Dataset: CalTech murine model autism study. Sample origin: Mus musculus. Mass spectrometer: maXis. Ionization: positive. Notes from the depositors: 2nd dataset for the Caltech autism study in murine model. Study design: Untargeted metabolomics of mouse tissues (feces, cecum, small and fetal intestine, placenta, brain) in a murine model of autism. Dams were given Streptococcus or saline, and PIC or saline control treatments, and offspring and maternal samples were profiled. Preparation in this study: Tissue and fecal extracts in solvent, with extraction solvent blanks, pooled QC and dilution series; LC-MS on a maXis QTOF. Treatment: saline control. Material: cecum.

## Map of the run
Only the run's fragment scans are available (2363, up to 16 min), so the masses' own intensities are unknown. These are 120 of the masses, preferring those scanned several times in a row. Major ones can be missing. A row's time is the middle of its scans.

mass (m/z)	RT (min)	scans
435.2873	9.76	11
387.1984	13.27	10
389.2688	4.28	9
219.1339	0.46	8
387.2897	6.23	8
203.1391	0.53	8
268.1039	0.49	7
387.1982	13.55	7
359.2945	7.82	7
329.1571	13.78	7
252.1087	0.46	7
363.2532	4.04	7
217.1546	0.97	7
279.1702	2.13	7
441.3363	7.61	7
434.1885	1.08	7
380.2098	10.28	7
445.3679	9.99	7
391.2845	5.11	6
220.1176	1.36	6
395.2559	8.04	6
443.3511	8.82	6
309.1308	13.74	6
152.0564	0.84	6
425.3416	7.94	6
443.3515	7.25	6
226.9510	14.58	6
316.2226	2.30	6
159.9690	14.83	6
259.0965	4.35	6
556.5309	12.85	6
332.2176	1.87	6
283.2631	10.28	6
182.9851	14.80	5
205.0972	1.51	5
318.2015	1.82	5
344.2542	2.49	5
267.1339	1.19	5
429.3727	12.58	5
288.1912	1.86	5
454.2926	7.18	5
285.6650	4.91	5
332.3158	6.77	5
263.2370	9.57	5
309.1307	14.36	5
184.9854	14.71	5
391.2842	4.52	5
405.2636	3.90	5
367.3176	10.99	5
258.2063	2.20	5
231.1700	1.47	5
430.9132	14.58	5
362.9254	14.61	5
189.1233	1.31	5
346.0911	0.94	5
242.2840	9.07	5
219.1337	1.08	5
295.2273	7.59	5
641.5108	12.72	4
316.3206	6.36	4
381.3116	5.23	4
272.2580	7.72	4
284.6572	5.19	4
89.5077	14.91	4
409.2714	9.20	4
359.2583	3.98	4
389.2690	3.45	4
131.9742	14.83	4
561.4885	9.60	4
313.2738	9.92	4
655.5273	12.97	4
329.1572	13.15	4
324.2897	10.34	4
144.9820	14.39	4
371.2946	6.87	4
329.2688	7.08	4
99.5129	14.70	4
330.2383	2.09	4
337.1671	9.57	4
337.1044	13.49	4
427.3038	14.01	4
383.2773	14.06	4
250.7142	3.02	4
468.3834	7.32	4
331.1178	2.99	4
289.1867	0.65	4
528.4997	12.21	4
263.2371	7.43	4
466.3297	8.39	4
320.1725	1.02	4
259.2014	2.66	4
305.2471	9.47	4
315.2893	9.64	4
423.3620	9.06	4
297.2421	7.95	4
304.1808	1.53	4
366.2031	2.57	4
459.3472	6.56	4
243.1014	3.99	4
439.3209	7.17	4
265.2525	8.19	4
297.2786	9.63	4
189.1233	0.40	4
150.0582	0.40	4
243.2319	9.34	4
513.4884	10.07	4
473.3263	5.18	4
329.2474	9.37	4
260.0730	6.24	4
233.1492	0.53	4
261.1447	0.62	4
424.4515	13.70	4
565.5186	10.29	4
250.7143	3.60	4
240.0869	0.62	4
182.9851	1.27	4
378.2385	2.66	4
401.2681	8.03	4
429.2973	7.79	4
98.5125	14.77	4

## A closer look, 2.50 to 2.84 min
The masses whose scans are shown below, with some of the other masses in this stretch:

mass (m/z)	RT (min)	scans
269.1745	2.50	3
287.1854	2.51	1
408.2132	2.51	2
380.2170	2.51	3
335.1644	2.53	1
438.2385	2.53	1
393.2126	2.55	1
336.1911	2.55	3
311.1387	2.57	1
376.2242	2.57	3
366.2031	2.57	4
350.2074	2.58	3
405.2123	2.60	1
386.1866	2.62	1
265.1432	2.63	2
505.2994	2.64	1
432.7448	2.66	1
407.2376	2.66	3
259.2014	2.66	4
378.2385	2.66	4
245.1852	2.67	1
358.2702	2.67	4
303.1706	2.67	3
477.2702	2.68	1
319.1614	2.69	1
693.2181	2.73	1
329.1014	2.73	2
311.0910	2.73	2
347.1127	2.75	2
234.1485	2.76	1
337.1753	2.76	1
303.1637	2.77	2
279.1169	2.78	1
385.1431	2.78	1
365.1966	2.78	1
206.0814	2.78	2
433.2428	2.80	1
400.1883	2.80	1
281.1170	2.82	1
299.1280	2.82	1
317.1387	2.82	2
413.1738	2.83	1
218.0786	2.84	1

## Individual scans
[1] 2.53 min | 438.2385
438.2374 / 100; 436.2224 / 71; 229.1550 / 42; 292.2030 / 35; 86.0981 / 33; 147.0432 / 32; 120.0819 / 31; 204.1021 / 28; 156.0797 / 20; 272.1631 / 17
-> Best ion formula, uncertain: C25H32N3O4+. This scan alone may not settle the call.

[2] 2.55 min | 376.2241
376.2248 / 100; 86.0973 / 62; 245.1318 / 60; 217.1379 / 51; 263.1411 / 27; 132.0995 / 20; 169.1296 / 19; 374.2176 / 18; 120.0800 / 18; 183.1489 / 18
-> Best ion formula, uncertain: C20H30N3O4+. This scan alone may not settle the call.

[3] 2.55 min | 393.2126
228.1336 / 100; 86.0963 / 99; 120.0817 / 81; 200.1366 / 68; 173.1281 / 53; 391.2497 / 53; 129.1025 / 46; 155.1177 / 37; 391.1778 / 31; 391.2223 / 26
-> Low-mass fragments fit 173.1281 C8H17N2O2+, 155.1177 C8H15N2O+, 129.1025 C6H13N2O+, 86.0963 C5H12N+. Commonly read as 86.0963 (leucine or isoleucine immonium), though other structures fit.

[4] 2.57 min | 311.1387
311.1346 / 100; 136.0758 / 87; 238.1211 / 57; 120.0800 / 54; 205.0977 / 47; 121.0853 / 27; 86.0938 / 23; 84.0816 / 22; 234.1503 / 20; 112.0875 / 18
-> Low-mass fragments fit 136.0758 C8H10NO+, 121.0853 C5H13O3+. Commonly read as 136.0758 (tyrosine immonium), though other structures fit.

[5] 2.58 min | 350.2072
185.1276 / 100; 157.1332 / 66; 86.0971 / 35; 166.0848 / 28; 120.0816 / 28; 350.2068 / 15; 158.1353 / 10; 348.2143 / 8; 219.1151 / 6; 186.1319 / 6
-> Ion formula C18H28N3O4+; adduct and structure open. This scan alone may not settle the call. Estimated probability 0.90.
Peak formulas, by exact mass:
m/z 86.0971 C5H12N+
m/z 120.0816 C8H10N+
m/z 157.1332 C8H17N2O+
m/z 185.1276 C9H17N2O2+
m/z 350.2068 C18H28N3O4+ (precursor)
Chance of each structure for C18H27N3O4 [M+H]+:
Leu-Ala-Phe, CC(C)CC(N)C(=O)NC(C)C(=O)NC(Cc1ccccc1)C(=O)O 12%
Ala-Leu-Phe, CC(C)CC(NC(=O)C(C)N)C(=O)NC(Cc1ccccc1)C(=O)O 9%
Ala-Ile-Phe, CCC(C)C(NC(=O)C(C)N)C(=O)NC(Cc1ccccc1)C(=O)O 9%
Ile-Ala-Phe, CCC(C)C(N)C(=O)NC(C)C(=O)NC(Cc1ccccc1)C(=O)O 5%
none of these 65%

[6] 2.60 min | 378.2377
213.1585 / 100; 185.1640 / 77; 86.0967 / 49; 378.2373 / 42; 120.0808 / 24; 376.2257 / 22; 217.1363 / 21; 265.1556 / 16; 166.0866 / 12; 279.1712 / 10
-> Ion C20H32N3O4+, likely [M+H]+ of C20H31N3O4; structure open. This scan alone may not settle the call. Estimated probability 0.71.
Peak formulas, by exact mass:
m/z 86.0967 C5H12N+
m/z 120.0808 C8H10N+
m/z 166.0866 C9H12NO2+
m/z 185.1640 C10H21N2O+
m/z 378.2373 C20H32N3O4+ (precursor)
Chance of each structure for C20H31N3O4 [M+H]+:
Val-Ile-Phe, CCC(C)C(NC(=O)C(N)C(C)C)C(=O)NC(Cc1ccccc1)C(=O)O 6%
Leu-Val-Phe, CC(C)CC(N)C(=O)NC(C(=O)NC(Cc1ccccc1)C(=O)O)C(C)C 6%
Ile-Val-Phe, CCC(C)C(N)C(=O)NC(C(=O)NC(Cc1ccccc1)C(=O)O)C(C)C 5%
Val-Leu-Phe, CC(C)CC(NC(=O)C(N)C(C)C)C(=O)NC(Cc1ccccc1)C(=O)O 3%
none of these 80%

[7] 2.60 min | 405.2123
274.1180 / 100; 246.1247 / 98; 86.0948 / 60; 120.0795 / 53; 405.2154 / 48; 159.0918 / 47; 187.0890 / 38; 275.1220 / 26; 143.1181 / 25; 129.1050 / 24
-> Low-mass fragments fit 159.0918 C10H11N2+, 143.1181 C7H15N2O+. Commonly read as 159.0918 (tryptophan immonium), though other structures fit.

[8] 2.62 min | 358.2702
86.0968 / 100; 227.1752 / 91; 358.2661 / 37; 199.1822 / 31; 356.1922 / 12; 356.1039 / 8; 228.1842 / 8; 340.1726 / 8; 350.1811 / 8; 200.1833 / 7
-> Ion C18H36N3O4+, likely [M+H]+ of C18H35N3O4; structure open. Estimated probability 0.83.
Peak formulas, by exact mass:
m/z 86.0968 C5H12N+
m/z 227.1752 C12H23N2O2+
m/z 358.2661 C18H36N3O4+ (precursor)
Chance of each structure for C18H35N3O4 [M+H]+:
Leu-leu-leu, CC(C)CC(N)C(=O)NC(CC(C)C)C(=O)NC(CC(C)C)C(=O)O 21%
Ile-Ile-Ile, CCC(C)C(N)C(=O)NC(C(=O)NC(C(=O)O)C(C)CC)C(C)CC 6%
Leu-Ile-Ile, CCC(C)C(NC(=O)C(NC(=O)C(N)CC(C)C)C(C)CC)C(=O)O 4%
Leu-Ile-Leu, CCC(C)C(NC(=O)C(N)CC(C)C)C(=O)NC(CC(C)C)C(=O)O 4%
Leu-Leu-Ile, CCC(C)C(NC(=O)C(CC(C)C)NC(=O)C(N)CC(C)C)C(=O)O 4%
none of these 61%

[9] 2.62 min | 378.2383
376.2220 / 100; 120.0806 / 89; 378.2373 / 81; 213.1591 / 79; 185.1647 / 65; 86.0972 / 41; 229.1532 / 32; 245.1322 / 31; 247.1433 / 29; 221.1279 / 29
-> Ion formula C20H32N3O4+; adduct and structure open. Estimated probability 0.98.
Peak formulas, by exact mass:
m/z 86.0972 C5H12N+
m/z 120.0806 C8H10N+
m/z 185.1647 C10H21N2O+
m/z 213.1591 C11H21N2O2+
m/z 221.1279 C12H17N2O2+
m/z 245.1322 C19H17+
m/z 247.1433 C14H19N2O2+
m/z 378.2373 C20H32N3O4+ (precursor)

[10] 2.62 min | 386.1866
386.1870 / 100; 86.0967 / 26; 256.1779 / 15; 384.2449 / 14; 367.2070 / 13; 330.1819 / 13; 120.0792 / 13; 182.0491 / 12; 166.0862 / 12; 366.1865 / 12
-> Low-mass fragments fit 166.0862 C9H12NO2+, 86.0967 C5H12N+. Commonly read as 86.0967 (leucine or isoleucine immonium), though other structures fit.

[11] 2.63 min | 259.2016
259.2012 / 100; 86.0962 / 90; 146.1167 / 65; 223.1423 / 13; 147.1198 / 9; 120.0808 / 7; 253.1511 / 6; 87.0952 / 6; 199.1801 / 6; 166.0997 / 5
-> Ion C13H27N2O3+, likely [M+H]+ of C13H26N2O3; structure open. This scan alone may not settle the call. Estimated probability 0.78.
Peak formulas, by exact mass:
m/z 86.0962 C5H12N+
m/z 120.0808 C8H10N+
m/z 146.1167 C7H16NO2+
m/z 199.1801 C11H23N2O+ loss of C2H4O2
m/z 259.2012 C13H27N2O3+ (precursor)
Chance of each structure for C13H26N2O3 [M+H]+:
Leu-leu-ome, COC(=O)C(CC(C)C)NC(=O)C(N)CC(C)C 11%
CCC(C)C(NC(=O)C(N)CC(C)C)C(=O)OC (in silico) 7%
methyl 2-(3-isopentylureido)-3-methylpentanoate, CCC(C)C(NC(=O)NCCC(C)C)C(=O)OC 4%
none of these 78%

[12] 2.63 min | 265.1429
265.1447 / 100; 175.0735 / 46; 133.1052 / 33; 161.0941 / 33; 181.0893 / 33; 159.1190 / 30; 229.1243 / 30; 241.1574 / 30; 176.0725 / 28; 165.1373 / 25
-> Best ion formula, uncertain: C15H21O4+. Much of the strong signal is not assigned to this ion.

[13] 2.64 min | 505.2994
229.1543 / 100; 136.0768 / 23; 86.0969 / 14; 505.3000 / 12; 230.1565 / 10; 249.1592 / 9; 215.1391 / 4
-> [M+H]+ of C26H40N4O6; a weak lead is CCC(C)C(NC(=O)C1CCCN1C(=O)C(NC(=O)C(N)Cc1ccc(O)cc1)C(C)CC)C(=O)O or something close to it. Estimated probability 0.52.
Peak formulas, by exact mass:
m/z 86.0969 C5H12N+
m/z 215.1391 C10H19N2O3+
m/z 229.1543 C11H21N2O3+
m/z 249.1592 C14H21N2O2+
m/z 505.3000 C26H41N4O6+ (precursor)
Chance of each structure for C26H40N4O6 [M+H]+:
CCC(C)C(NC(=O)C1CCCN1C(=O)C(NC(=O)C(N)Cc1ccc(O)cc1)C(C)CC)C(=O)O 38%
CCC(C)C(NC(=O)C1CCCN1C(=O)C(CC(C)C)NC(=O)C(N)Cc1ccc(O)cc1)C(=O)O (in silico) 3%
CCC(C)C(NC(=O)C(N)Cc1ccc(O)cc1)C(=O)N1CCCC1C(=O)NC(CC(C)C)C(=O)O (in silico) 3%
none of these 56%

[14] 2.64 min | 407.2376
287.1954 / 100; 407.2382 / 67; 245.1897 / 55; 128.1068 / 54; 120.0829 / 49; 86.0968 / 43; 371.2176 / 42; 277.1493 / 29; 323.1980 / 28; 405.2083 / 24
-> Precursor loses 2 H2O to 371.2176. Low-mass fragments fit 128.1068 C7H14NO+, 86.0968 C5H12N+. Commonly read as 86.0968 (leucine or isoleucine immonium), though other structures fit.

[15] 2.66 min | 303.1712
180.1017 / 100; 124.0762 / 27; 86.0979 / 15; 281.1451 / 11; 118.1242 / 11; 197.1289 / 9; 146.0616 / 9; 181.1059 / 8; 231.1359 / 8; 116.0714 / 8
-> Best ion formula, uncertain: C17H23N2O3+. This scan alone may not settle the call. Estimated probability 0.68.
Peak formulas, by exact mass:
m/z 116.0714 C5H10NO2+
m/z 124.0762 C7H10NO+
m/z 180.1017 C10H14NO2+
m/z 197.1289 C10H17N2O2+

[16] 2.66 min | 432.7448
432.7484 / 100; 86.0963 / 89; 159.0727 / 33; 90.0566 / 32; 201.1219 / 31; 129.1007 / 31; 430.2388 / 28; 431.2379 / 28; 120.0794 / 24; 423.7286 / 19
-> Low-mass fragments fit 86.0963 C5H12N+. Commonly read as 86.0963 (leucine or isoleucine immonium), though other structures fit.

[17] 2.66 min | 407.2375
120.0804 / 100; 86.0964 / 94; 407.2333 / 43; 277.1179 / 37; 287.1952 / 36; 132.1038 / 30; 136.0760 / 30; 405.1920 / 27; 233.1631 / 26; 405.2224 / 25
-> Low-mass fragments fit 136.0760 C8H10NO+, 120.0804 C8H10N+, 86.0964 C5H12N+. Commonly read as 136.0760 (tyrosine immonium), 120.0804 (phenylalanine immonium), 86.0964 (leucine or isoleucine immonium), though other structures fit.

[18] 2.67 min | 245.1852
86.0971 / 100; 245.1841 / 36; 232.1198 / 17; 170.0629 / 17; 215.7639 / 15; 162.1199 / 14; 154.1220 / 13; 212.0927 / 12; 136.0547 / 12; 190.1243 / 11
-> Ion formula C12H25N2O3+; adduct and structure open. This scan alone may not settle the call.

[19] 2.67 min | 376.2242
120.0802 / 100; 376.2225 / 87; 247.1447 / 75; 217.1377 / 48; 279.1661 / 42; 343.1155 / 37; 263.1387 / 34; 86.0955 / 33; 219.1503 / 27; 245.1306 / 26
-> Best ion formula, uncertain: C20H30N3O4+. This scan alone may not settle the call.

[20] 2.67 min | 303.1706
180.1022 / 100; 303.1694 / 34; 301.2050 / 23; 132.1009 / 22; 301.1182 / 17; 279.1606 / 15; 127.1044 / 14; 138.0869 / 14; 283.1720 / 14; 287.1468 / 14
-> Best ion formula, uncertain: C17H23N2O3+. This scan alone may not settle the call.

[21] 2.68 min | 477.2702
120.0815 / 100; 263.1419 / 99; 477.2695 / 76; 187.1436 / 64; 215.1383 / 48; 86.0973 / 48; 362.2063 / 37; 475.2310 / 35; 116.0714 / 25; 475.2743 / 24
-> Best ion formula, uncertain: C24H37N4O6+. Estimated probability 0.87.
Peak formulas, by exact mass:
m/z 86.0973 C5H12N+
m/z 116.0714 C5H10NO2+
m/z 120.0815 C8H10N+
m/z 187.1436 C9H19N2O2+
m/z 215.1383 C10H19N2O3+
m/z 362.2063 C19H28N3O4+
m/z 477.2695 C24H37N4O6+ (precursor)

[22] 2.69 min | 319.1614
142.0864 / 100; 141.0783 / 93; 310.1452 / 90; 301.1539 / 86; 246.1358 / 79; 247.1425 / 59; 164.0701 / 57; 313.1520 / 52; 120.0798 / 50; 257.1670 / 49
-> Low-mass fragments fit 142.0864 C7H12NO2+.

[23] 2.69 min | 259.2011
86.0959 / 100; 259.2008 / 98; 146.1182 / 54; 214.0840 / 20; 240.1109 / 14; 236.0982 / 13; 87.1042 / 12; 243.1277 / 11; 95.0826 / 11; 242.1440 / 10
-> Best ion formula, uncertain: C13H27N2O3+. Estimated probability 0.59. Class: Carboxylic acids and derivatives.
Peak formulas, by exact mass:
m/z 86.0959 C5H12N+
m/z 146.1182 C7H16NO2+
m/z 259.2008 C13H27N2O3+ (precursor)
Chance of each structure for C13H26N2O3 [M+H]+:
Leu-leu-ome, COC(=O)C(CC(C)C)NC(=O)C(N)CC(C)C 14%
CCC(C)C(NC(=O)C(N)CC(C)C)C(=O)OC (in silico) 3%
none of these 83%

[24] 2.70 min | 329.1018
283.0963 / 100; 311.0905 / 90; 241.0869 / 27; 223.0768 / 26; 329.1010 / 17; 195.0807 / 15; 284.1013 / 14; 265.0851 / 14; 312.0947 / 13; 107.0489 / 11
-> Ion C18H17O6+, likely [M+H]+ of C18H16O6; structure open. Estimated probability 0.85.
Peak formulas, by exact mass:
m/z 107.0489 C7H7O+
m/z 195.0807 C14H11O+
m/z 265.0851 C17H13O3+ loss of CH2O2 + H2O
m/z 283.0963 C17H15O4+ loss of CH2O2
m/z 311.0905 C18H15O5+ loss of H2O
m/z 329.1010 C18H17O6+ (precursor)

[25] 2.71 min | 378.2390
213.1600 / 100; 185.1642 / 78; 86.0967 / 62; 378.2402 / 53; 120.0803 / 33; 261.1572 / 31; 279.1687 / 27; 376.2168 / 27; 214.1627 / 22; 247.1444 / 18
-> Ion C20H32N3O4+, likely [M+H]+ of C20H31N3O4; structure open. Estimated probability 0.93. Class: Polypeptides.
Peak formulas, by exact mass:
m/z 86.0967 C5H12N+
m/z 120.0803 C8H10N+
m/z 185.1642 C10H21N2O+
m/z 213.1600 C11H21N2O2+
m/z 247.1444 C14H19N2O2+
m/z 378.2402 C20H32N3O4+ (precursor)
Chance of each structure for C20H31N3O4 [M+H]+:
Leu-Val-Phe, CC(C)CC(N)C(=O)NC(C(=O)NC(Cc1ccccc1)C(=O)O)C(C)C 15%
Ile-Val-Phe, CCC(C)C(N)C(=O)NC(C(=O)NC(Cc1ccccc1)C(=O)O)C(C)C 8%
Val-Ile-Phe, CCC(C)C(NC(=O)C(N)C(C)C)C(=O)NC(Cc1ccccc1)C(=O)O 5%
Val-Leu-Phe, CC(C)CC(NC(=O)C(N)C(C)C)C(=O)NC(Cc1ccccc1)C(=O)O 4%
none of these 68%

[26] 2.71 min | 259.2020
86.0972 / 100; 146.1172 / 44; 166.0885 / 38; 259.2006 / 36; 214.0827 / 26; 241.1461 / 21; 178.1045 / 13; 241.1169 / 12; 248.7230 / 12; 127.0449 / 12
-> Ion C13H27N2O3+, likely [M+H]+ of C13H26N2O3; structure open. Much of the strong signal is not assigned to this ion.

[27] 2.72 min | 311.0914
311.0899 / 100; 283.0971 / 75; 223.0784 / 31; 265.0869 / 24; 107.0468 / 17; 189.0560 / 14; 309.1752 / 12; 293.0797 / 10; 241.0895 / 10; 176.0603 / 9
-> Appears at about the same time as scan 24, and together they fit one molecule, C18H16O6, as [M+H]+ there and [M+H-H2O]+ here. The ion is then C18H15O5+.

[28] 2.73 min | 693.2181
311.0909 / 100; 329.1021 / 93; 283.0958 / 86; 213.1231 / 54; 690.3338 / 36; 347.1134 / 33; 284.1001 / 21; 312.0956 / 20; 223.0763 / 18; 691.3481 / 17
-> Best ion formula, uncertain: C36H37O14+. Another ion of the same compound would help confirm this. Estimated probability 0.68.
Peak formulas, by exact mass:
m/z 283.0958 C17H15O4+
m/z 311.0909 C18H15O5+
m/z 329.1021 C18H17O6+
m/z 347.1134 C18H19O7+

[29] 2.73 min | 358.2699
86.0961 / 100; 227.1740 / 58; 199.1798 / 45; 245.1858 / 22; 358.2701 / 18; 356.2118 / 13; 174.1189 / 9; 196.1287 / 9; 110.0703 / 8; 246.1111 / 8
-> Ion C18H36N3O4+, likely [M+H]+ of C18H35N3O4; structure open. Estimated probability 0.82.
Peak formulas, by exact mass:
m/z 86.0961 C5H12N+
m/z 110.0703 C5H8N3+
m/z 196.1287 C6H18N3O4+
m/z 199.1798 C11H23N2O+
m/z 245.1858 C12H25N2O3+
m/z 358.2701 C18H36N3O4+ (precursor)
Chance of each structure for C18H35N3O4 [M+H]+:
Leu-leu-leu, CC(C)CC(N)C(=O)NC(CC(C)C)C(=O)NC(CC(C)C)C(=O)O 20%
Ile-Ile-Ile, CCC(C)C(N)C(=O)NC(C(=O)NC(C(=O)O)C(C)CC)C(C)CC 8%
Leu-Ile-Ile, CCC(C)C(NC(=O)C(NC(=O)C(N)CC(C)C)C(C)CC)C(=O)O 7%
Leu-Leu-Ile, CCC(C)C(NC(=O)C(CC(C)C)NC(=O)C(N)CC(C)C)C(=O)O 6%
Leu-Ile-Leu, CCC(C)C(NC(=O)C(N)CC(C)C)C(=O)NC(CC(C)C)C(=O)O 5%
none of these 54%

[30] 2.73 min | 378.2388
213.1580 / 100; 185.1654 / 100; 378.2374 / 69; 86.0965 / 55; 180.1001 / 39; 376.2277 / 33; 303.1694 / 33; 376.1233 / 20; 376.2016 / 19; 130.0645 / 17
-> Best ion formula, uncertain: C20H32N3O4+.

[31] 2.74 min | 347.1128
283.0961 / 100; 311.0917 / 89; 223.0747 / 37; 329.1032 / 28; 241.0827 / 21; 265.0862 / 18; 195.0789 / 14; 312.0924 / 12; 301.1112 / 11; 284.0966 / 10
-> Ion C18H19O7+, likely [M+H]+ of C18H18O7; structure open. Estimated probability 0.98.
Peak formulas, by exact mass:
m/z 223.0747 C15H11O2+
m/z 265.0862 C17H13O3+
m/z 283.0961 C17H15O4+ loss of CH2O2 + H2O
m/z 311.0917 C18H15O5+ loss of 2 H2O

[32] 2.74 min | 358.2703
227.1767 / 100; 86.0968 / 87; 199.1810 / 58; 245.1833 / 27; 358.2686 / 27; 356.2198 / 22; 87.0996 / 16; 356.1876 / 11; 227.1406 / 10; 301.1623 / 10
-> Ion C18H36N3O4+, likely [M+H]+ of C18H35N3O4; structure open.

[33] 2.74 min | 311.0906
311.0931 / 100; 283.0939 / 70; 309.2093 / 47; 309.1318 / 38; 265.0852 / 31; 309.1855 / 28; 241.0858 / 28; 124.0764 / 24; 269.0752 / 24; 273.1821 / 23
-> Elutes with scan 24, and the two masses fit one molecule, C18H16O6, as [M+H]+ there and [M+H-H2O]+ here. Without that clue: Precursor loses CH2O2 to 265.0852.

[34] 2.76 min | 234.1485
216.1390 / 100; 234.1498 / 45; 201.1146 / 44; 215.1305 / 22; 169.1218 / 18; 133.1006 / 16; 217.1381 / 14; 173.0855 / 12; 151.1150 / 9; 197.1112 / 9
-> Ion formula C14H20NO2+; adduct and structure open. This scan alone may not settle the call. Estimated probability 0.98.
Peak formulas, by exact mass:
m/z 133.1006 C10H13+
m/z 169.1218 C10H17O2+ loss of C4H3N
m/z 201.1146 C13H15NO+•
m/z 215.1305 C14H17NO+•
m/z 216.1390 C14H18NO+ loss of H2O
m/z 234.1498 C14H20NO2+ (precursor)

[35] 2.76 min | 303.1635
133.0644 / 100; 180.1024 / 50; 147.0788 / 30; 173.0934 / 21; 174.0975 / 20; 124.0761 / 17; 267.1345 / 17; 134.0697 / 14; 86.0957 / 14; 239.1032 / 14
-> Low-mass fragments fit 86.0957 C5H12N+.

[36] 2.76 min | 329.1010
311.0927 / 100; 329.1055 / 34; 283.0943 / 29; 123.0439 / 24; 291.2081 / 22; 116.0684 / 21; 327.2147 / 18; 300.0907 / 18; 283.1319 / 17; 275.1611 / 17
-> Comes out with scan 31, and together they fit one molecule, C18H18O7, as [M+H]+ there and [M+H-H2O]+ here. From this scan alone: Low-mass fragments fit 123.0439 C7H7O2+.

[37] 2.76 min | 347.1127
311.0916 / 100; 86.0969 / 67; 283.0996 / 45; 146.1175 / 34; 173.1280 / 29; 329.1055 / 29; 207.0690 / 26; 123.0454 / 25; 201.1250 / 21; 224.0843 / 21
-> Precursor loses 2 H2O to 311.0916. Low-mass fragments fit 173.1280 C8H17N2O2+, 146.1175 C7H16NO2+, 86.0969 C5H12N+. Commonly read as 86.0969 (leucine or isoleucine immonium), though other structures fit.

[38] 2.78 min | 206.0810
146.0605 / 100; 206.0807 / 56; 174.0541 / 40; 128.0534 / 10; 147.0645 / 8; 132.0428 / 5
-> Tentatively Methyl oxindole-3-acetate, COC(=O)CC1C(=O)Nc2ccccc21 (C11H11NO3, [M+H]+). Estimated probability 0.64. Class: Indoles and derivatives. This scan alone may not settle the call.
Peak formulas, by exact mass:
m/z 146.0605 C9H8NO+ loss of C2H4O2
m/z 174.0541 C10H8NO2+ loss of CH4O
m/z 206.0807 C11H12NO3+ (precursor)
Chance of each structure for C11H11NO3 [M+H]+:
Methyl oxindole-3-acetate, COC(=O)CC1C(=O)Nc2ccccc21 64%
2-(4-oxo-2,3-dihydro-1H-quinolin-2-yl)acetic acid, O=C(O)CC1CC(=O)c2ccccc2N1 4%
none of these 32%

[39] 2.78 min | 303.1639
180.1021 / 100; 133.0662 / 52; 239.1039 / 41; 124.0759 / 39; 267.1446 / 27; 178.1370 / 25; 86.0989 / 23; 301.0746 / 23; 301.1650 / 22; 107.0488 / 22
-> Not annotated.

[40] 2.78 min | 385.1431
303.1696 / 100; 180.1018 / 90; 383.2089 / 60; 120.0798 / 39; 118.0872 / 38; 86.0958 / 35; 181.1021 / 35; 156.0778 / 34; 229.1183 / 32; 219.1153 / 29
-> Low-mass fragments fit 86.0958 C5H12N+. Commonly read as 86.0958 (leucine or isoleucine immonium), though other structures fit.

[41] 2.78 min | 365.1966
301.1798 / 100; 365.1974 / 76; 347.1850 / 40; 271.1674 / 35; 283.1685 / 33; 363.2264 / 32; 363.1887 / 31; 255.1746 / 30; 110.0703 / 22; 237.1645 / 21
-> Precursor loses H2O to 347.1850, CH2O2 + H2O to 301.1798.

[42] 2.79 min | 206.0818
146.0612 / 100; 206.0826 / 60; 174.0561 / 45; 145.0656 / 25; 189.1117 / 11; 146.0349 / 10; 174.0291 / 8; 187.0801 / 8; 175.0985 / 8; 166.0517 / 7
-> Precursor loses CH4O to 174.0561, C2H4O2 to 146.0612.

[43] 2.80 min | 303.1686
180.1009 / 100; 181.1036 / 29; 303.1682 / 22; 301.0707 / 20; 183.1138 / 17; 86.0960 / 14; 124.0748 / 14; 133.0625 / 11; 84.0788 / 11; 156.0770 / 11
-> Low-mass fragments fit 86.0960 C5H12N+.

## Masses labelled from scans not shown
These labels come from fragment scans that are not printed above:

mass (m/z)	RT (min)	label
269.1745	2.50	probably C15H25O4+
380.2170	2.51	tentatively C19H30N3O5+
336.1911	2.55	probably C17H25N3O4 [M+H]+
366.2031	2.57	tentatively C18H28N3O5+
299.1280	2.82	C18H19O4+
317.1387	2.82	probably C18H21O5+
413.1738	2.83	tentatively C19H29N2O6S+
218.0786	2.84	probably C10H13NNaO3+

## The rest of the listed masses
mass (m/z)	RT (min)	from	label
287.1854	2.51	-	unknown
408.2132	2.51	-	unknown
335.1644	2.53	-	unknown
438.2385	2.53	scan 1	tentatively C25H32N3O4+
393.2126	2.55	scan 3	unknown
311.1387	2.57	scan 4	unknown
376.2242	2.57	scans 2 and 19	tentatively C20H30N3O4+
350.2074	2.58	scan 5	probably C18H28N3O4+
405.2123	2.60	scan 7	unknown
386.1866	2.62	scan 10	unknown
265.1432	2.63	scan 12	tentatively C15H21O4+ (the spectrum may be mixed)
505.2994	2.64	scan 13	tentatively CCC(C)C(NC(=O)C1CCCN1C(=O)C(NC(=O)C(N)Cc1ccc(O)cc1)C(C)CC)C(=O)O or an isomer, C26H40N4O6 [M+H]+
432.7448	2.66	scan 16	unknown
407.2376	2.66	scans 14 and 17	unknown
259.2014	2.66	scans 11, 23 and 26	probably C13H26N2O3 [M+H]+
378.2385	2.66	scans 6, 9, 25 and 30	probably C20H31N3O4 [M+H]+
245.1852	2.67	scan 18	probably C12H25N2O3+
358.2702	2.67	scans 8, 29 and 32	probably C18H35N3O4 [M+H]+
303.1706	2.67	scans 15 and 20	tentatively C17H23N2O3+
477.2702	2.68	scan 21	tentatively C24H37N4O6+
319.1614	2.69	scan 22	unknown
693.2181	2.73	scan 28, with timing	probably [2M+H]+ of the molecule that gives 347.1127 (C18H18O7)
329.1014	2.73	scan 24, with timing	probably [M+H-H2O]+ of the molecule that gives 347.1127 (C18H18O7)
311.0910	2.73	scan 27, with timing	probably [M+H-2H2O]+ of the molecule that gives 347.1127 (C18H18O7)
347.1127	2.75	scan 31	probably C18H18O7 [M+H]+
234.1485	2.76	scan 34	probably C14H20NO2+
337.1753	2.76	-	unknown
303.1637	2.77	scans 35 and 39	unknown
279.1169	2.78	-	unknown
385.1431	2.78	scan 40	unknown
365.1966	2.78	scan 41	unknown
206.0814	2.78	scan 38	tentatively Methyl oxindole-3-acetate, C11H11NO3 [M+H]+
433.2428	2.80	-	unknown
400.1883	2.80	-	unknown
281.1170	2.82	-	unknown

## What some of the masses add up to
- At 2.75 min, 4 masses probably come from one molecule, C18H18O7: 347.1127 [M+H]+, 329.1014 [M+H-H2O]+, 311.0910 [M+H-2H2O]+ and 693.2181 [2M+H]+.